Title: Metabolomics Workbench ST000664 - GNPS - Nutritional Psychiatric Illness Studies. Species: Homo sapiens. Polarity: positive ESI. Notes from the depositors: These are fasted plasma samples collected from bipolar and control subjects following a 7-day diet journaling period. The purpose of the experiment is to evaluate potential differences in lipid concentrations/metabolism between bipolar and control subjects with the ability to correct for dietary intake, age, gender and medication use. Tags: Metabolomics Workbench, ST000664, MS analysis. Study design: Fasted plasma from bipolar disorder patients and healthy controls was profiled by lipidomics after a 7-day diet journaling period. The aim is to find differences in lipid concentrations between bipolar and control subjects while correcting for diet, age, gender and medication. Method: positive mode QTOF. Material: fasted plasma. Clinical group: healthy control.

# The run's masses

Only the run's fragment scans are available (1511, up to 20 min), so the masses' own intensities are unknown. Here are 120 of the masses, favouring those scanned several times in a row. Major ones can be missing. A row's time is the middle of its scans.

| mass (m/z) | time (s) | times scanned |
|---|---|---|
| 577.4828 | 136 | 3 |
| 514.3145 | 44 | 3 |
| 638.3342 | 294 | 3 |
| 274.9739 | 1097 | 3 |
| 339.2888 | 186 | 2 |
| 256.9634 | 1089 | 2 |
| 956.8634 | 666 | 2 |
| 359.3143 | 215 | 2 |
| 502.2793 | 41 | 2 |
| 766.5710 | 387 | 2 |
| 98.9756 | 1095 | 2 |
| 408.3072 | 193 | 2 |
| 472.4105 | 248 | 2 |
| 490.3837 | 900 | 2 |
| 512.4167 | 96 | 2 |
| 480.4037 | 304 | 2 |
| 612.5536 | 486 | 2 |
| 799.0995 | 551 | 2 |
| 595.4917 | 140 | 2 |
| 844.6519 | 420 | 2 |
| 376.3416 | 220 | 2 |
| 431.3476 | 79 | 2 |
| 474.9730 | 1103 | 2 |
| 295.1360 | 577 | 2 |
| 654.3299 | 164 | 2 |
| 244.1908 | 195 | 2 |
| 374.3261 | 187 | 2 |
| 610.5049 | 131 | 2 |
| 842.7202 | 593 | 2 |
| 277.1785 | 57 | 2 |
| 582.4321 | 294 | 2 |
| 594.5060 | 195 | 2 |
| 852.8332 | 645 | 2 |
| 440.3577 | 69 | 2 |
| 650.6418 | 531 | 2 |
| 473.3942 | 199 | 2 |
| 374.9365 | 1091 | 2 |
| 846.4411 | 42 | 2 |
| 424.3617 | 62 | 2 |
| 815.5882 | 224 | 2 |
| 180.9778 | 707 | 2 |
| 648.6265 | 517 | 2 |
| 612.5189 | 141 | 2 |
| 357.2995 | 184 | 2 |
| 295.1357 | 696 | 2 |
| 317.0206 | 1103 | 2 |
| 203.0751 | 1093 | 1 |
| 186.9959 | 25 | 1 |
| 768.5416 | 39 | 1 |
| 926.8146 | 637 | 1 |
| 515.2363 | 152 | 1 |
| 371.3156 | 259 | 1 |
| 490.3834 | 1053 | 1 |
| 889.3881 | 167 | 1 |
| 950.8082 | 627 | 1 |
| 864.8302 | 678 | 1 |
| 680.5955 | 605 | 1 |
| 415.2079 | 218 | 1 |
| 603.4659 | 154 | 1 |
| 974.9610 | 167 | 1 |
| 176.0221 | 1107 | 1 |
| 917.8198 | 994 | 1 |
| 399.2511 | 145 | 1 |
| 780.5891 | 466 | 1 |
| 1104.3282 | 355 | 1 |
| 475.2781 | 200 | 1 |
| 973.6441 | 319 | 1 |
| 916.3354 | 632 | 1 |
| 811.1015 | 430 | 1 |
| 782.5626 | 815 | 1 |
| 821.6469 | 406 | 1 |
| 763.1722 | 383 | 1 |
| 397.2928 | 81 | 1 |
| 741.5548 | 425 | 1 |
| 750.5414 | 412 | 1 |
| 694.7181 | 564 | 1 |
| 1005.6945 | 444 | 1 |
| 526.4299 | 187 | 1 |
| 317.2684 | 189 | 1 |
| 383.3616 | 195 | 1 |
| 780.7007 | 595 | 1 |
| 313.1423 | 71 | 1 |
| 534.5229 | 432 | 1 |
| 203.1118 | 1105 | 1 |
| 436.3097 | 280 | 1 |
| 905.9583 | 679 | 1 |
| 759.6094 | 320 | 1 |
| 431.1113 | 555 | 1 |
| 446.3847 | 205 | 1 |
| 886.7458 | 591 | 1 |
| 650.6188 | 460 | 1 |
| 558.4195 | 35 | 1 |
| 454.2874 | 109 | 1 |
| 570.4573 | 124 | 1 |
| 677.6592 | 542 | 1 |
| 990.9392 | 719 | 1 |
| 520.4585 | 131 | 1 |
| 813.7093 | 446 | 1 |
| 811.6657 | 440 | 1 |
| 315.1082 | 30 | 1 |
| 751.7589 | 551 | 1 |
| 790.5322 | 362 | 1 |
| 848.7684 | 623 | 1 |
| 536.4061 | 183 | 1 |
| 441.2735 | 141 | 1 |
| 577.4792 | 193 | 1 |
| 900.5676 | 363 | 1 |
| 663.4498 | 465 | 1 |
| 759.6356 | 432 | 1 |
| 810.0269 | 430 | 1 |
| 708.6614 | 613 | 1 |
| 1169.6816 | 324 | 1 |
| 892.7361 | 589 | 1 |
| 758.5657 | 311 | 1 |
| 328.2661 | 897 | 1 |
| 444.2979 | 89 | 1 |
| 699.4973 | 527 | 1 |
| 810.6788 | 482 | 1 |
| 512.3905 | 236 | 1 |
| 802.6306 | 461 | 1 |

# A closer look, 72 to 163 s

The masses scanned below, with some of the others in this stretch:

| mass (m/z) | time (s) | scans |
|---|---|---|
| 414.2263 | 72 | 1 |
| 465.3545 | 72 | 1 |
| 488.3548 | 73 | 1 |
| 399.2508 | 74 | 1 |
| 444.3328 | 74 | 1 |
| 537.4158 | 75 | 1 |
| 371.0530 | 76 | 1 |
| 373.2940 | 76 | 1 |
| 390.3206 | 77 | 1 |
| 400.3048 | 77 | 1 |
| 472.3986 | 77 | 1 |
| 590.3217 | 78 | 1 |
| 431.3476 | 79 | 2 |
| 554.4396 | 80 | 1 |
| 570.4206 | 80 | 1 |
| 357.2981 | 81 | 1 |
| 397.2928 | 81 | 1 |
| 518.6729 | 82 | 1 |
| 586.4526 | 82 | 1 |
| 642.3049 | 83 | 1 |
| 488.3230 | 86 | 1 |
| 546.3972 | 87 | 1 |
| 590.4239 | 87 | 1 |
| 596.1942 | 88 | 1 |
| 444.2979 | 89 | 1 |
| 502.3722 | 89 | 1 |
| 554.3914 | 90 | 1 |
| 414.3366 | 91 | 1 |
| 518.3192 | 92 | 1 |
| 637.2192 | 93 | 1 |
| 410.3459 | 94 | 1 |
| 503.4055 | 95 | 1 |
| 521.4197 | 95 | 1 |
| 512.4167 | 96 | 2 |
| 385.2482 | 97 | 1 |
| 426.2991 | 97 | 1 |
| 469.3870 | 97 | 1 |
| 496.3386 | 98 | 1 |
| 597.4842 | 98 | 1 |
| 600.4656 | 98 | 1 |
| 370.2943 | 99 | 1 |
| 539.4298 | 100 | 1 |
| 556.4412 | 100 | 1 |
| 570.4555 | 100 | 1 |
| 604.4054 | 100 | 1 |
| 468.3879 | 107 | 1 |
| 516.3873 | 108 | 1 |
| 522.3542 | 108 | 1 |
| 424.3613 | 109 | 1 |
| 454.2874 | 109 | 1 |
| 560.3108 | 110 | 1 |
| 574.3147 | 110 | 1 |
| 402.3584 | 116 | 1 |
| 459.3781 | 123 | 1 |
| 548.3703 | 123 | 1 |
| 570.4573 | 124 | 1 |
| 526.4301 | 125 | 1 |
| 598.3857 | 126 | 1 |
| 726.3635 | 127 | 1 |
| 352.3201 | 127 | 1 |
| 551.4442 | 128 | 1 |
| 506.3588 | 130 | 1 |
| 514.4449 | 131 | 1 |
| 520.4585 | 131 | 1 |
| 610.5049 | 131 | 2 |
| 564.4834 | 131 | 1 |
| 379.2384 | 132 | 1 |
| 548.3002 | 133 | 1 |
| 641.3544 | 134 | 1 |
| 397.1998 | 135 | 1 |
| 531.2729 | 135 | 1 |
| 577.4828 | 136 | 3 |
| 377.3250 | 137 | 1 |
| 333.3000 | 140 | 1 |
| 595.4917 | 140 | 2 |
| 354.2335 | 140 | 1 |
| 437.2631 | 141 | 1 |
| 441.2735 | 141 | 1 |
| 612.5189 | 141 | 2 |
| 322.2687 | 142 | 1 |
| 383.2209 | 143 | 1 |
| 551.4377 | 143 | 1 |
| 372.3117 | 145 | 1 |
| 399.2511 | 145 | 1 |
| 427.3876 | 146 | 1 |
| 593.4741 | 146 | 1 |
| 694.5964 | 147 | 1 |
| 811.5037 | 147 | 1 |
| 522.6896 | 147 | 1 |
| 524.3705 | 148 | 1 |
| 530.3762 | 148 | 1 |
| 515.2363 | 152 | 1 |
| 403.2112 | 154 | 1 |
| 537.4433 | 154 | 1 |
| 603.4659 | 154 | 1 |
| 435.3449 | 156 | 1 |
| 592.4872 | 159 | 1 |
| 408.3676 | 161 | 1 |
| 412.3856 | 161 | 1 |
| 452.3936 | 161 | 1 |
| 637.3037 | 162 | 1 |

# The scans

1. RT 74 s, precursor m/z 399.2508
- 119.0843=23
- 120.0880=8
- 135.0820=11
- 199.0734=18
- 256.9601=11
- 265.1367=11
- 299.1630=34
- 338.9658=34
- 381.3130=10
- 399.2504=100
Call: Ion formula C18H40O7P+; adduct and structure open. A better scan would help confirm this.

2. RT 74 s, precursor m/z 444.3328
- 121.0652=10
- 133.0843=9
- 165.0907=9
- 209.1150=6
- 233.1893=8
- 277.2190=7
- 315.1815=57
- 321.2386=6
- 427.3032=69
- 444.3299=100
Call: Ion formula C24H46NO6+; adduct and structure open. A better scan would help confirm this.

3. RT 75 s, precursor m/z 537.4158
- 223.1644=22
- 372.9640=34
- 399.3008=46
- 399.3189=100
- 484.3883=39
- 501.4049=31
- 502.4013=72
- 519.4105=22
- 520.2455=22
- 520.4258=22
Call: Neutral losses: H2O to 519.4105.

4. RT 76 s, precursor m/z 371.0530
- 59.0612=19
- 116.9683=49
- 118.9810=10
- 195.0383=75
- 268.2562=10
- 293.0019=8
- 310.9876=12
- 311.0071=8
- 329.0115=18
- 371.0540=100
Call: Likely metal adduct ion. A better scan would help confirm this. Confidence 0.72.

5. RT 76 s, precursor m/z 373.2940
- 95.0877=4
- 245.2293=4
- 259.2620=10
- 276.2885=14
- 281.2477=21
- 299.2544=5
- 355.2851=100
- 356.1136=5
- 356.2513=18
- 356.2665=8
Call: Tentatively the lipid MG 18:1;O (C21H40O5, [M+H]+). A better scan would help confirm this. Confidence 0.55.
Fragment ions:
281.2477: C18H33O2+
355.2851: C21H39O4+

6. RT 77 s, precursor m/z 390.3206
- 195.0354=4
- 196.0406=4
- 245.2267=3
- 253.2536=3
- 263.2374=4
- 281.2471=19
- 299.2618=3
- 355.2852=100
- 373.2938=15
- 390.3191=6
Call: Appears at about the same time as scan 5, and together they fit one molecule, C21H40O5, as [M+H]+ there and [M+NH4]+ here. The ion is then C21H44NO5+.
Fragment ions:
281.2471: C18H33O2+
355.2852: C21H39O4+
373.2938: C21H41O5+
390.3191: precursor

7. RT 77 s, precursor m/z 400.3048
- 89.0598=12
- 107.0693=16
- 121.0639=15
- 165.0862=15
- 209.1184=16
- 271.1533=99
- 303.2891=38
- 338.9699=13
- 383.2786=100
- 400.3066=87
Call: Tentatively Triton X-45(n=4), CC(C)(C)CC(C)(C)c1ccc(OCCOCCOCCOCCO)cc1 (C22H38O5, [M+NH4]+). Confidence 0.65.
Fragment ions:
209.1184: C12H17O3+
271.1533: C14H23O5+
303.2891: C18H39O3+
383.2786: C22H39O5+
400.3066: precursor
Chance of each structure for C22H38O5 [M+NH4]+:
Triton X-45(n=4), CC(C)(C)CC(C)(C)c1ccc(OCCOCCOCCOCCO)cc1 (0.65)
CCCCCC(C)(C)c1ccc(OCCOCCOCCOCCO)cc1 (0.03)
none of these (0.32)

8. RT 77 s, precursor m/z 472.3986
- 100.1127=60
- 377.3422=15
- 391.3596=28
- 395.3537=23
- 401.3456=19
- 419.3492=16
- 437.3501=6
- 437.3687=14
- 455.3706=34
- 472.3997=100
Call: Ion formula C27H54NO5+; adduct and structure open. A better scan would help confirm this. Confidence 0.95.
Fragment ions:
377.3422: C25H45O2+
391.3596: C26H47O2+
395.3537: C25H47O3+
472.3997: precursor

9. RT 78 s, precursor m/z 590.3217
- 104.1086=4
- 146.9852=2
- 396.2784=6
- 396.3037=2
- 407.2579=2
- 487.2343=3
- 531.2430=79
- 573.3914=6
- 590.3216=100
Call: Ion formula probably C30H50NNaO7P+. A better scan would help confirm this.

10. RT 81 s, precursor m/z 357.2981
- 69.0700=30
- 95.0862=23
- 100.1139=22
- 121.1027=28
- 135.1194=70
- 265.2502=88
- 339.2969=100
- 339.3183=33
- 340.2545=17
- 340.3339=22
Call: Fragments with one fitting formula: 95.0862 C7H11+, 69.0700 C5H9+.

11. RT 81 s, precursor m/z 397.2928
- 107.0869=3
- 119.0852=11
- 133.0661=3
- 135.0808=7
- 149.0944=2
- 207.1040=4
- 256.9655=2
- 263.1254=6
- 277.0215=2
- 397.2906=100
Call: Fragments with one fitting formula: 119.0852 C9H11+.

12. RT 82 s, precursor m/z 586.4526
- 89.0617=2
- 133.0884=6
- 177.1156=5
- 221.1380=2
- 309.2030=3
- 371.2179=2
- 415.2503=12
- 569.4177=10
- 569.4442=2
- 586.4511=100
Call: Ion formula C29H64NO10+; adduct and structure open.

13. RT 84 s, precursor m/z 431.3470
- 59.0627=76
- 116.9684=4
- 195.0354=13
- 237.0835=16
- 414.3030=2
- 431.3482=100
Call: Ion formula probably C23H47N2O5+. Another ion of the same compound would help confirm this. Much of the strong signal is not assigned to this ion.

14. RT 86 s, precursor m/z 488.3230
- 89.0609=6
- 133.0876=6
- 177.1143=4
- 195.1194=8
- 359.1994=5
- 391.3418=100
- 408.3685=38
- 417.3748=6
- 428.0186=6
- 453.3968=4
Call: Tentatively CCCCCCCCCCCCCCOCCOCCOCCOCCOS(=O)(=O)O or a related isomer (C22H46O8S, [M+NH4]+). Confidence 0.59.
Fragment ions:
89.0609: C4H9O2+
195.1194: C12H19S+
391.3418: C22H47O5+

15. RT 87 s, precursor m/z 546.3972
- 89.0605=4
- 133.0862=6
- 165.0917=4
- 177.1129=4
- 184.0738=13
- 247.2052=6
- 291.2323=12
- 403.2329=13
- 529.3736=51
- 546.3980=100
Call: Likely formula C29H52O8 ([M+NH4]+, ion C29H56NO8+). Confidence 0.99.
Fragment ions:
165.0917: C10H13O2+
247.2052: C17H27O+
291.2323: C19H31O2+
403.2329: C20H35O8+
529.3736: C29H53O8+
546.3980: precursor
Chance of each structure for C29H52O8 [M+NH4]+:
CCCCCCC(C)(C)c1ccc(OCCOCCOCCOCCOCCOCCOCCO)cc1 (0.31)
CCCCCCCCCc1ccc(OCCOCCOCCOCCOCCOCCOCCO)cc1 (0.15)
CCC(C)CCC(CC)c1ccc(OCCOCCOCCOCCOCCOCCOCCO)cc1 (0.05)
CC(C)CCCCCCc1ccc(OCCOCCOCCOCCOCCOCCOCCO)cc1 (0.04)
none of these (0.45)

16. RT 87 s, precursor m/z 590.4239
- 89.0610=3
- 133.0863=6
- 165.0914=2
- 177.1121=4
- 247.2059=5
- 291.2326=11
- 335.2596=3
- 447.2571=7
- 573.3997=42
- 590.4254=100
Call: Likely formula C31H56O9 ([M+NH4]+, ion C31H60NO9+). Confidence 0.95. Class: Phenol ethers.
Fragment ions:
165.0914: C10H13O2+
247.2059: C17H27O+
291.2326: C19H31O2+
447.2571: C22H39O9+
573.3997: C31H57O9+
590.4254: precursor
Chance of each structure for C31H56O9 [M+NH4]+:
CCCCCCCCCc1ccc(OCCOCCOCCOCCOCCOCCOCCOCCO)cc1 (0.43)
CCCCCCC(C)(C)c1ccc(OCCOCCOCCOCCOCCOCCOCCOCCO)cc1 (0.11)
CCCCC(CCCC)c1ccc(OCCOCCOCCOCCOCCOCCOCCOCCO)cc1 (0.04)
CCC(C)CCC(CC)c1ccc(OCCOCCOCCOCCOCCOCCOCCOCCO)cc1 (0.04)
none of these (0.38)

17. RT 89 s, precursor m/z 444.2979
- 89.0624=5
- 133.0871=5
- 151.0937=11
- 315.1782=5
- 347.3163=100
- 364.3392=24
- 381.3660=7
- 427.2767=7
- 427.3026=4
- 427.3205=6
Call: Tentatively 2-[2-(2-tetradecoxyethoxy)ethoxy]ethyl hydrogen sulfate, CCCCCCCCCCCCCCOCCOCCOCCOS(=O)(=O)O or a related isomer (C20H42O7S, [M+NH4]+). Confidence 0.67.
Fragment ions:
133.0871: C6H13O3+
347.3163: C20H43O4+

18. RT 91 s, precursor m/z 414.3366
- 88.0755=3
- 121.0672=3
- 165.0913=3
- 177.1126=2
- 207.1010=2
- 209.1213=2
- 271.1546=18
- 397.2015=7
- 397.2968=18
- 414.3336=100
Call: Fragments with one fitting formula: 88.0755 C4H10NO+.

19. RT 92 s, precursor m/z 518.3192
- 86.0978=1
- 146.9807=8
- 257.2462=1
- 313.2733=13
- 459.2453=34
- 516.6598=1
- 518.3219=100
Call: Ion formula probably C24H50NNaO7P+. A better scan would help confirm this.

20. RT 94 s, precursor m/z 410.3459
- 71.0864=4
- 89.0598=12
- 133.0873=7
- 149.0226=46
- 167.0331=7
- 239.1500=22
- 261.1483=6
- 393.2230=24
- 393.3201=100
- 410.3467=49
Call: Neutral losses: NH3 to 393.3201. Fragments with one fitting formula: 89.0598 C4H9O2+.

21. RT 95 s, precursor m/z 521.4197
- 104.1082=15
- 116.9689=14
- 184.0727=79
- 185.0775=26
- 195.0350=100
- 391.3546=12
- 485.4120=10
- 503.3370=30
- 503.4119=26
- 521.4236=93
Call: Neutral losses: H2O to 503.4119. Fragments with one fitting formula: 104.1082 C5H14NO+.

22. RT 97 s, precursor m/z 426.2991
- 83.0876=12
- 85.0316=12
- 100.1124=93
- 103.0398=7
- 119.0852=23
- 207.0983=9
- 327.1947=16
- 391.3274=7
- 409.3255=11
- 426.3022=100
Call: Fragments with one fitting formula: 119.0852 C9H11+, 103.0398 C4H7O3+, 100.1124 C6H14N+. Tentative formulas, best first: C27H40NO3+ 0.48.

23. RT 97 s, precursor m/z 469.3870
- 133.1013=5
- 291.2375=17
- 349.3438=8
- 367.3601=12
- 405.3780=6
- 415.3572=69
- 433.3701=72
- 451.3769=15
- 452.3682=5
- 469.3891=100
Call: Likely formula C28H52O5 ([M+H]+, ion C28H53O5+). Confidence 0.85.
Fragment ions:
133.1013: C10H13+
367.3601: C24H47O2+
415.3572: C28H47O2+
433.3701: C28H49O3+
451.3769: C28H51O4+
469.3891: precursor

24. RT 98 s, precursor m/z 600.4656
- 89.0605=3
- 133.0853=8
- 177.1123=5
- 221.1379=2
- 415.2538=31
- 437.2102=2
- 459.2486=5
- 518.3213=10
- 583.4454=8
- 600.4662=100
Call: Tentatively Polidocanol, CCCCCCCCCCCCOCCOCCOCCOCCOCCOCCOCCOCCOCCO or a related isomer (C30H62O10, [M+NH4]+). Confidence 0.66.
Fragment ions:
89.0605: C4H9O2+
133.0853: C6H13O3+
177.1123: C8H17O4+
221.1379: C10H21O5+
415.2538: C18H39O10+
583.4454: C30H63O10+
600.4662: precursor

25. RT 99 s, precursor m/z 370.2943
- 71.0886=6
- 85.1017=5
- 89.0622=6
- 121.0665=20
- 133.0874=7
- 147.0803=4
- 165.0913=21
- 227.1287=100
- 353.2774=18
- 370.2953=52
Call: Tentatively CCCCCCC(C)(C)c1ccc(OCCOCCOCCO)cc1 or a related isomer (C21H36O4, [M+NH4]+). A better scan would help confirm this. Confidence 0.50.
Fragment ions:
85.1017: C6H13+
147.0803: C10H11O+
165.0913: C10H13O2+
227.1287: C12H19O4+
370.2953: precursor
Chance of each structure for C21H36O4 [M+NH4]+:
CCCCCCC(C)(C)c1ccc(OCCOCCOCCO)cc1 (0.38)
2-[2-[2-(4-nonylphenoxy)ethoxy]ethoxy]ethanol, CCCCCCCCCc1ccc(OCCOCCOCCO)cc1 (0.03)
none of these (0.59)

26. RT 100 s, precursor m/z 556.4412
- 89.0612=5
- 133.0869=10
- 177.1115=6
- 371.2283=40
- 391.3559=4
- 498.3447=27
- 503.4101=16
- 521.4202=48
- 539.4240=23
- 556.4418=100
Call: Ion formula C28H62NO9+; adduct and structure open. A better scan would help confirm this.

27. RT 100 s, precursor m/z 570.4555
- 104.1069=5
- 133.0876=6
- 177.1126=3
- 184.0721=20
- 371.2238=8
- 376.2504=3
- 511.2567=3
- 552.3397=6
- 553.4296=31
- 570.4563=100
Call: Neutral losses: NH3 to 553.4296. Fragments with one fitting formula: 104.1069 C5H14NO+. Commonly read as 104.1069 (choline), though other structures fit.

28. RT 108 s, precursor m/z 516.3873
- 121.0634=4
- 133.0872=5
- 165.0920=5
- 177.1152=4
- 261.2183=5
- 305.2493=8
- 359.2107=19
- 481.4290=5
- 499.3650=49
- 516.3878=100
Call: Likely formula C28H50O7 ([M+NH4]+, ion C28H54NO7+). Confidence 0.89. Class: Benzene and substituted derivatives. A better scan would help confirm this.
Fragment ions:
165.0920: C10H13O2+
499.3650: C28H51O7+
516.3878: precursor

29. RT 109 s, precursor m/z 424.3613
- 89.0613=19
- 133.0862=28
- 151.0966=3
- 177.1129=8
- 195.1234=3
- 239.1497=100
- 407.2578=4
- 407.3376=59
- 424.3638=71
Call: Likely Laureth-5, CCCCCCCCCCCCOCCOCCOCCOCCOCCO or a close isomer (C22H46O6, [M+NH4]+). Confidence 0.78. Class: Organooxygen compounds.
Fragment ions:
239.1497: C10H23O6+
407.3376: C22H47O6+
424.3638: precursor

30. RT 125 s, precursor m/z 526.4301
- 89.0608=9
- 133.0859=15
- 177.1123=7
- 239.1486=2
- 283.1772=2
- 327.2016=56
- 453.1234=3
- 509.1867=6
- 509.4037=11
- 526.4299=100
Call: Likely formula C27H56O8 ([M+NH4]+, ion C27H60NO8+). Confidence 0.92. Class: Organooxygen compounds.
Fragment ions:
283.1772: C12H27O7+
327.2016: C14H31O8+
509.4037: C27H57O8+
526.4299: precursor

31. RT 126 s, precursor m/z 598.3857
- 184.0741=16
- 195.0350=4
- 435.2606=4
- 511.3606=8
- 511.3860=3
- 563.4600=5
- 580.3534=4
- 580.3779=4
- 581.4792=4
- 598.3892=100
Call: Lipid: LPC 24:5 (C32H56NO7P, [M+H]+).
Fragment ions:
184.0741: C5H15NO4P+
580.3534: C32H53O7P+•
580.3779: C32H55NO6P+
598.3892: precursor

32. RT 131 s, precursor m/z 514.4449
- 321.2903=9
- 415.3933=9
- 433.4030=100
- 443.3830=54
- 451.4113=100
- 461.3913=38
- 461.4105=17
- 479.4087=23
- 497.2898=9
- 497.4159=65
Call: Neutral losses: H2O + NH3 to 479.4087.

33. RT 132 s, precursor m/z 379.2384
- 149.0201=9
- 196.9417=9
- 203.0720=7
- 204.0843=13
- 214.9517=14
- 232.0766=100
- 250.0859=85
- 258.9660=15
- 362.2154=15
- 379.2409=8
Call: Neutral losses: NH3 to 362.2154. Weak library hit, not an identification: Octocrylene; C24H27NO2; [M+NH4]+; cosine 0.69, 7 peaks.

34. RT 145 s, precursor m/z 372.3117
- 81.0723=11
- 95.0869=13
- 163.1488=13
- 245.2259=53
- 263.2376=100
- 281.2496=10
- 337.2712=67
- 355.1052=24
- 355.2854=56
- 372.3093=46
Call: Tentatively the lipid MG 18:2 (C21H38O4, [M+NH4]+). A better scan would help confirm this. Confidence 0.53.
Fragment ions:
163.1488: C12H19+
245.2259: C18H29+
263.2376: C18H31O+
281.2496: C18H33O2+
355.2854: C21H39O4+
372.3093: precursor

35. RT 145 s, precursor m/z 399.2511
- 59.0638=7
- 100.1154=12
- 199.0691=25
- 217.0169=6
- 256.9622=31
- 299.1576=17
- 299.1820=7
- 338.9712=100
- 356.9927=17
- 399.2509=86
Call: Comes out with scan 34, and the two masses fit one molecule, C21H38O4, as [M+NH4]+ there and [M+2Na-H]+ here. From this scan alone: Ion formula probably C18H40O7P+.

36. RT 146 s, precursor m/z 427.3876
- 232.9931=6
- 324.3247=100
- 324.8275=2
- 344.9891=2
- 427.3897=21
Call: Ion formula probably C25H51N2O3+. Confidence 0.89.
Fragment ions:
324.3247: C21H42NO+
427.3897: precursor
Chance of each structure for C25H50N2O3 [M+H]+:
carboxymethyl-dimethyl-[3-(octadecanoylamino)propyl]azanium, CCCCCCCCCCCCCCCCCC(=O)NCCC[N+](C)(C)CC(=O)[O-] (0.42)
CC(C)CCCCCCCCCCCCCCC(=O)NCCC[N+](C)(C)CC(=O)[O-] (0.10)
CC(C)CCCCCCCCCCCCCCC(=O)NCCC[N+]1([O-])CCOCC1 (0.03)
none of these (0.45)

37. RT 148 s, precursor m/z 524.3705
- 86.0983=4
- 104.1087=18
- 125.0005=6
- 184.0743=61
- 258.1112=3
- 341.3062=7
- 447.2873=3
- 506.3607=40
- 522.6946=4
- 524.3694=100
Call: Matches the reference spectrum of LPC 18:0: C26H54NO7P, ion [M+H]+. Compound class: lysophosphatidylcholine.
Fragment ions:
125.0005: C2H6O4P+
184.0743: C5H15NO4P+
258.1112: C8H21NO6P+
341.3062: C21H41O3+
447.2873: C23H44O6P+
506.3607: C26H53NO6P+
524.3694: precursor

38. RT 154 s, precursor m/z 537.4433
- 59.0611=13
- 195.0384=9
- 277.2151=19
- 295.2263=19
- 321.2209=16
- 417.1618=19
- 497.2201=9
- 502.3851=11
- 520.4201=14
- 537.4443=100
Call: Neutral losses: NH3 to 520.4201. Fragments with one fitting formula: 59.0611 C2H7N2+.

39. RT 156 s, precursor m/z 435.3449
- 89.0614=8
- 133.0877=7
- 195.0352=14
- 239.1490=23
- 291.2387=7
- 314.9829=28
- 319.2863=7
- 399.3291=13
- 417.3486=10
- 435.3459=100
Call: Ion formula probably C27H47O4+.

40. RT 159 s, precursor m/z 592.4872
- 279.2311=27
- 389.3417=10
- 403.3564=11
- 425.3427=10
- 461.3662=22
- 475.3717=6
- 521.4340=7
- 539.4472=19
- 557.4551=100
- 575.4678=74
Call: Likely formula C36H62O5 ([M+NH4]+, ion C36H66NO5+). Confidence 0.91.
Fragment ions:
279.2311: C18H31O2+
389.3417: C26H45O2+
403.3564: C27H47O2+
461.3662: C29H49O4+
521.4340: C36H57O2+
539.4472: C36H59O3+
557.4551: C36H61O4+
575.4678: C36H63O5+

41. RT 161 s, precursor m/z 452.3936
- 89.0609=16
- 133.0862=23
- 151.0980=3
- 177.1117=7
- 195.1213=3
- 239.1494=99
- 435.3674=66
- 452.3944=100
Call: Likely formula C24H50O6 ([M+NH4]+, ion C24H54NO6+). Confidence 0.98. Class: Organooxygen compounds.
Fragment ions:
239.1494: C10H23O6+
435.3674: C24H51O6+
452.3944: precursor
Chance of each structure for C24H50O6 [M+NH4]+:
CCCCCCCCCCCCCCOCCOCCOCCOCCOCCO (0.43)
CCCCCCCCCCCCC(C)OCCOCCOCCOCCOCCO (in silico) (0.05)
none of these (0.52)

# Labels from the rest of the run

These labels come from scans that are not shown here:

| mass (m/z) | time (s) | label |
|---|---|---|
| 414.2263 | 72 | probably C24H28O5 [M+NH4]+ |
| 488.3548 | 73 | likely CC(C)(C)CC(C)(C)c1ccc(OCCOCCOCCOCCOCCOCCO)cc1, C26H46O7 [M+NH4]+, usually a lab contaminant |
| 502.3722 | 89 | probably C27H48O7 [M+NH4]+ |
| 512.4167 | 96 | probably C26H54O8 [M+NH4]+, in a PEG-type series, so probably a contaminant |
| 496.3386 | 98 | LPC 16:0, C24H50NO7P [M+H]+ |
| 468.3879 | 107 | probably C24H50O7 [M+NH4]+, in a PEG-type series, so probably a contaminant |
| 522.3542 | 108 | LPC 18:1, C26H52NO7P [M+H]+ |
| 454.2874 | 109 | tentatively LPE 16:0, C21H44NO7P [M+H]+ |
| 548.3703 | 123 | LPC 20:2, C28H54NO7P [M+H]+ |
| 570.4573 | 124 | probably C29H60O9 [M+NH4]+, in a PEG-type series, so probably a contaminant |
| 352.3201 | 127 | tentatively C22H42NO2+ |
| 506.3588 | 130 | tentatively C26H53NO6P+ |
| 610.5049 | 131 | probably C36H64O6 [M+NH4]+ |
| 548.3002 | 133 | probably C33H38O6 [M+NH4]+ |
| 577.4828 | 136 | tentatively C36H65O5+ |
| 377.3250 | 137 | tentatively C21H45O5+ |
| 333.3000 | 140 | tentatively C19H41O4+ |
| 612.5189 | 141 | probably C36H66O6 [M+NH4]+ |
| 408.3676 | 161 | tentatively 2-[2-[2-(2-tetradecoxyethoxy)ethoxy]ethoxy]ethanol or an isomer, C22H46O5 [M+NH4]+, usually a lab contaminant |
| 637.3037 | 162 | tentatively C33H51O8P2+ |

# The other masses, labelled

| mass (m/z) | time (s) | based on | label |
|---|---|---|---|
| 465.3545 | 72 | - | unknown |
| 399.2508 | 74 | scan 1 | probably C18H40O7P+ |
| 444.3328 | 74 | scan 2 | probably C24H46NO6+ |
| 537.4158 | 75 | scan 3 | unknown |
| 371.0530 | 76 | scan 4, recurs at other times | probably a metal adduct ion (perhaps background, or a peak's tail) |
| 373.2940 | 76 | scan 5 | tentatively MG 18:1;O, C21H40O5 [M+H]+ |
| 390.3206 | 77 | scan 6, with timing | probably [M+NH4]+ of the molecule that gives 373.2940 (tentatively MG 18:1;O) |
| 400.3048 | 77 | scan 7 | tentatively Triton X-45(n=4), C22H38O5 [M+NH4]+, usually a lab contaminant |
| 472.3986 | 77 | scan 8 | probably C27H54NO5+ |
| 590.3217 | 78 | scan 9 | tentatively C30H50NNaO7P+ |
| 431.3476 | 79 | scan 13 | tentatively C23H47N2O5+ (the spectrum may be mixed) |
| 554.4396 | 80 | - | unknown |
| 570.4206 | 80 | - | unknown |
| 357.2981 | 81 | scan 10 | unknown |
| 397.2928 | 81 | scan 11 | unknown |
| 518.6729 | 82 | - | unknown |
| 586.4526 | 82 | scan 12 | probably C29H64NO10+ |
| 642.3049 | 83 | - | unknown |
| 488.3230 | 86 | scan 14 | tentatively CCCCCCCCCCCCCCOCCOCCOCCOCCOS(=O)(=O)O or an isomer, C22H46O8S [M+NH4]+, usually a lab contaminant |
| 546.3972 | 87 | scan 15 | probably C29H52O8 [M+NH4]+ |
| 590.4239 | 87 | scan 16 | probably C31H56O9 [M+NH4]+ |
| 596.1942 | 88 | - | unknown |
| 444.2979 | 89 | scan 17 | tentatively 2-[2-(2-tetradecoxyethoxy)ethoxy]ethyl hydrogen sulfate or an isomer, C20H42O7S [M+NH4]+, usually a lab contaminant |
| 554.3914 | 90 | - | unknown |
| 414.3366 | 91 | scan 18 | unknown |
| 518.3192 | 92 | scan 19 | tentatively C24H50NNaO7P+ |
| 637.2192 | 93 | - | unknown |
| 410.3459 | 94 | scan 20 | unknown |
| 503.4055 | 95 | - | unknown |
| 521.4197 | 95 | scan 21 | unknown |
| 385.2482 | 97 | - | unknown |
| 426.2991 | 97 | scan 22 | unknown |
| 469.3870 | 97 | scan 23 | probably C28H52O5 [M+H]+ |
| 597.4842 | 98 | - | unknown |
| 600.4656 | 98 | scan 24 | tentatively Polidocanol or an isomer, C30H62O10 [M+NH4]+, usually a lab contaminant |
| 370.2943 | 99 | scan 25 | tentatively CCCCCCC(C)(C)c1ccc(OCCOCCOCCO)cc1 or an isomer, C21H36O4 [M+NH4]+, usually a lab contaminant |
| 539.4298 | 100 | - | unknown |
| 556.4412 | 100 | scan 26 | probably C28H62NO9+, in a PEG-type series, so probably a contaminant |
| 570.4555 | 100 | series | likely a PEG-type polymer or detergent, one of a series with steps of C2H4O |
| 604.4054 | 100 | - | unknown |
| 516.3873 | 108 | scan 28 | probably C28H50O7 [M+NH4]+ |
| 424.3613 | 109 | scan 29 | likely Laureth-5 or an isomer, C22H46O6 [M+NH4]+, usually a lab contaminant |
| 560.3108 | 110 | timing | probably [M+K]+ of the molecule that gives 522.3542 (LPC 18:1) |
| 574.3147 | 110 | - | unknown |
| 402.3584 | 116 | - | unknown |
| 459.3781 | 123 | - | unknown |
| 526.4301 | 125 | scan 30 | probably C27H56O8 [M+NH4]+, in a PEG-type series, so probably a contaminant |
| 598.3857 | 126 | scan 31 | LPC 24:5, C32H56NO7P [M+H]+ |
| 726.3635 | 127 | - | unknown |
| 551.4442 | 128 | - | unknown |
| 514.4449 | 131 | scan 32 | unknown |
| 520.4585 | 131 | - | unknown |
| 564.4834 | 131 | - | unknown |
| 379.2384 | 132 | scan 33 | unknown |
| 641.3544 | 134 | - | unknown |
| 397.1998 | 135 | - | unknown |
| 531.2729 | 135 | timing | probably [M+H]+ of the molecule that gives 548.3002 (C33H38O6) |
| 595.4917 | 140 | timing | probably [M+H]+ of the molecule that gives 612.5189 (C36H66O6) |
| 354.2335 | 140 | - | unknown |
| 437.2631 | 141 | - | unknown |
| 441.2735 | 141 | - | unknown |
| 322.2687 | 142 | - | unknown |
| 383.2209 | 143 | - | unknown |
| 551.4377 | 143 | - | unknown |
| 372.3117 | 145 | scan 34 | tentatively MG 18:2, C21H38O4 [M+NH4]+ |
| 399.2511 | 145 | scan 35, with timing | tentatively C18H40O7P+, though it may just be [M+2Na-H]+ of the molecule that gives 372.3117 (tentatively MG 18:2) |
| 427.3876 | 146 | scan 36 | tentatively C25H51N2O3+ |
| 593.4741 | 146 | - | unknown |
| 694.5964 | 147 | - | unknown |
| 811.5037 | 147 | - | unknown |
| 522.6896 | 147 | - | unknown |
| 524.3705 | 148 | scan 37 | putatively LPC 18:0, C26H54NO7P [M+H]+ |
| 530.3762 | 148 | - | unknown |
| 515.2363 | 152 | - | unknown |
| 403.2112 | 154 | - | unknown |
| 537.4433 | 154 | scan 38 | unknown |
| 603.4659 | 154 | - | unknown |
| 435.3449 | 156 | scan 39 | tentatively C27H47O4+ |
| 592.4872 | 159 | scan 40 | probably C36H62O5 [M+NH4]+ |
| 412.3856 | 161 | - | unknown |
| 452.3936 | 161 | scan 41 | probably C24H50O6 [M+NH4]+ |

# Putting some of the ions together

- At 76 s, 2 masses probably come from one molecule, tentatively MG 18:1;O (C21H40O5): 373.2940 [M+H]+ and 390.3206 [M+NH4]+.
- At 108 s, 2 masses probably come from one molecule, LPC 18:1 (C26H52NO7P): 522.3542 [M+H]+ and 560.3108 [M+K]+.
- At 133 s, 2 masses probably come from one molecule, C33H38O6: 548.3002 [M+NH4]+ and 531.2729 [M+H]+.
- At 141 s, 2 masses probably come from one molecule, C36H66O6: 612.5189 [M+NH4]+ and 595.4917 [M+H]+.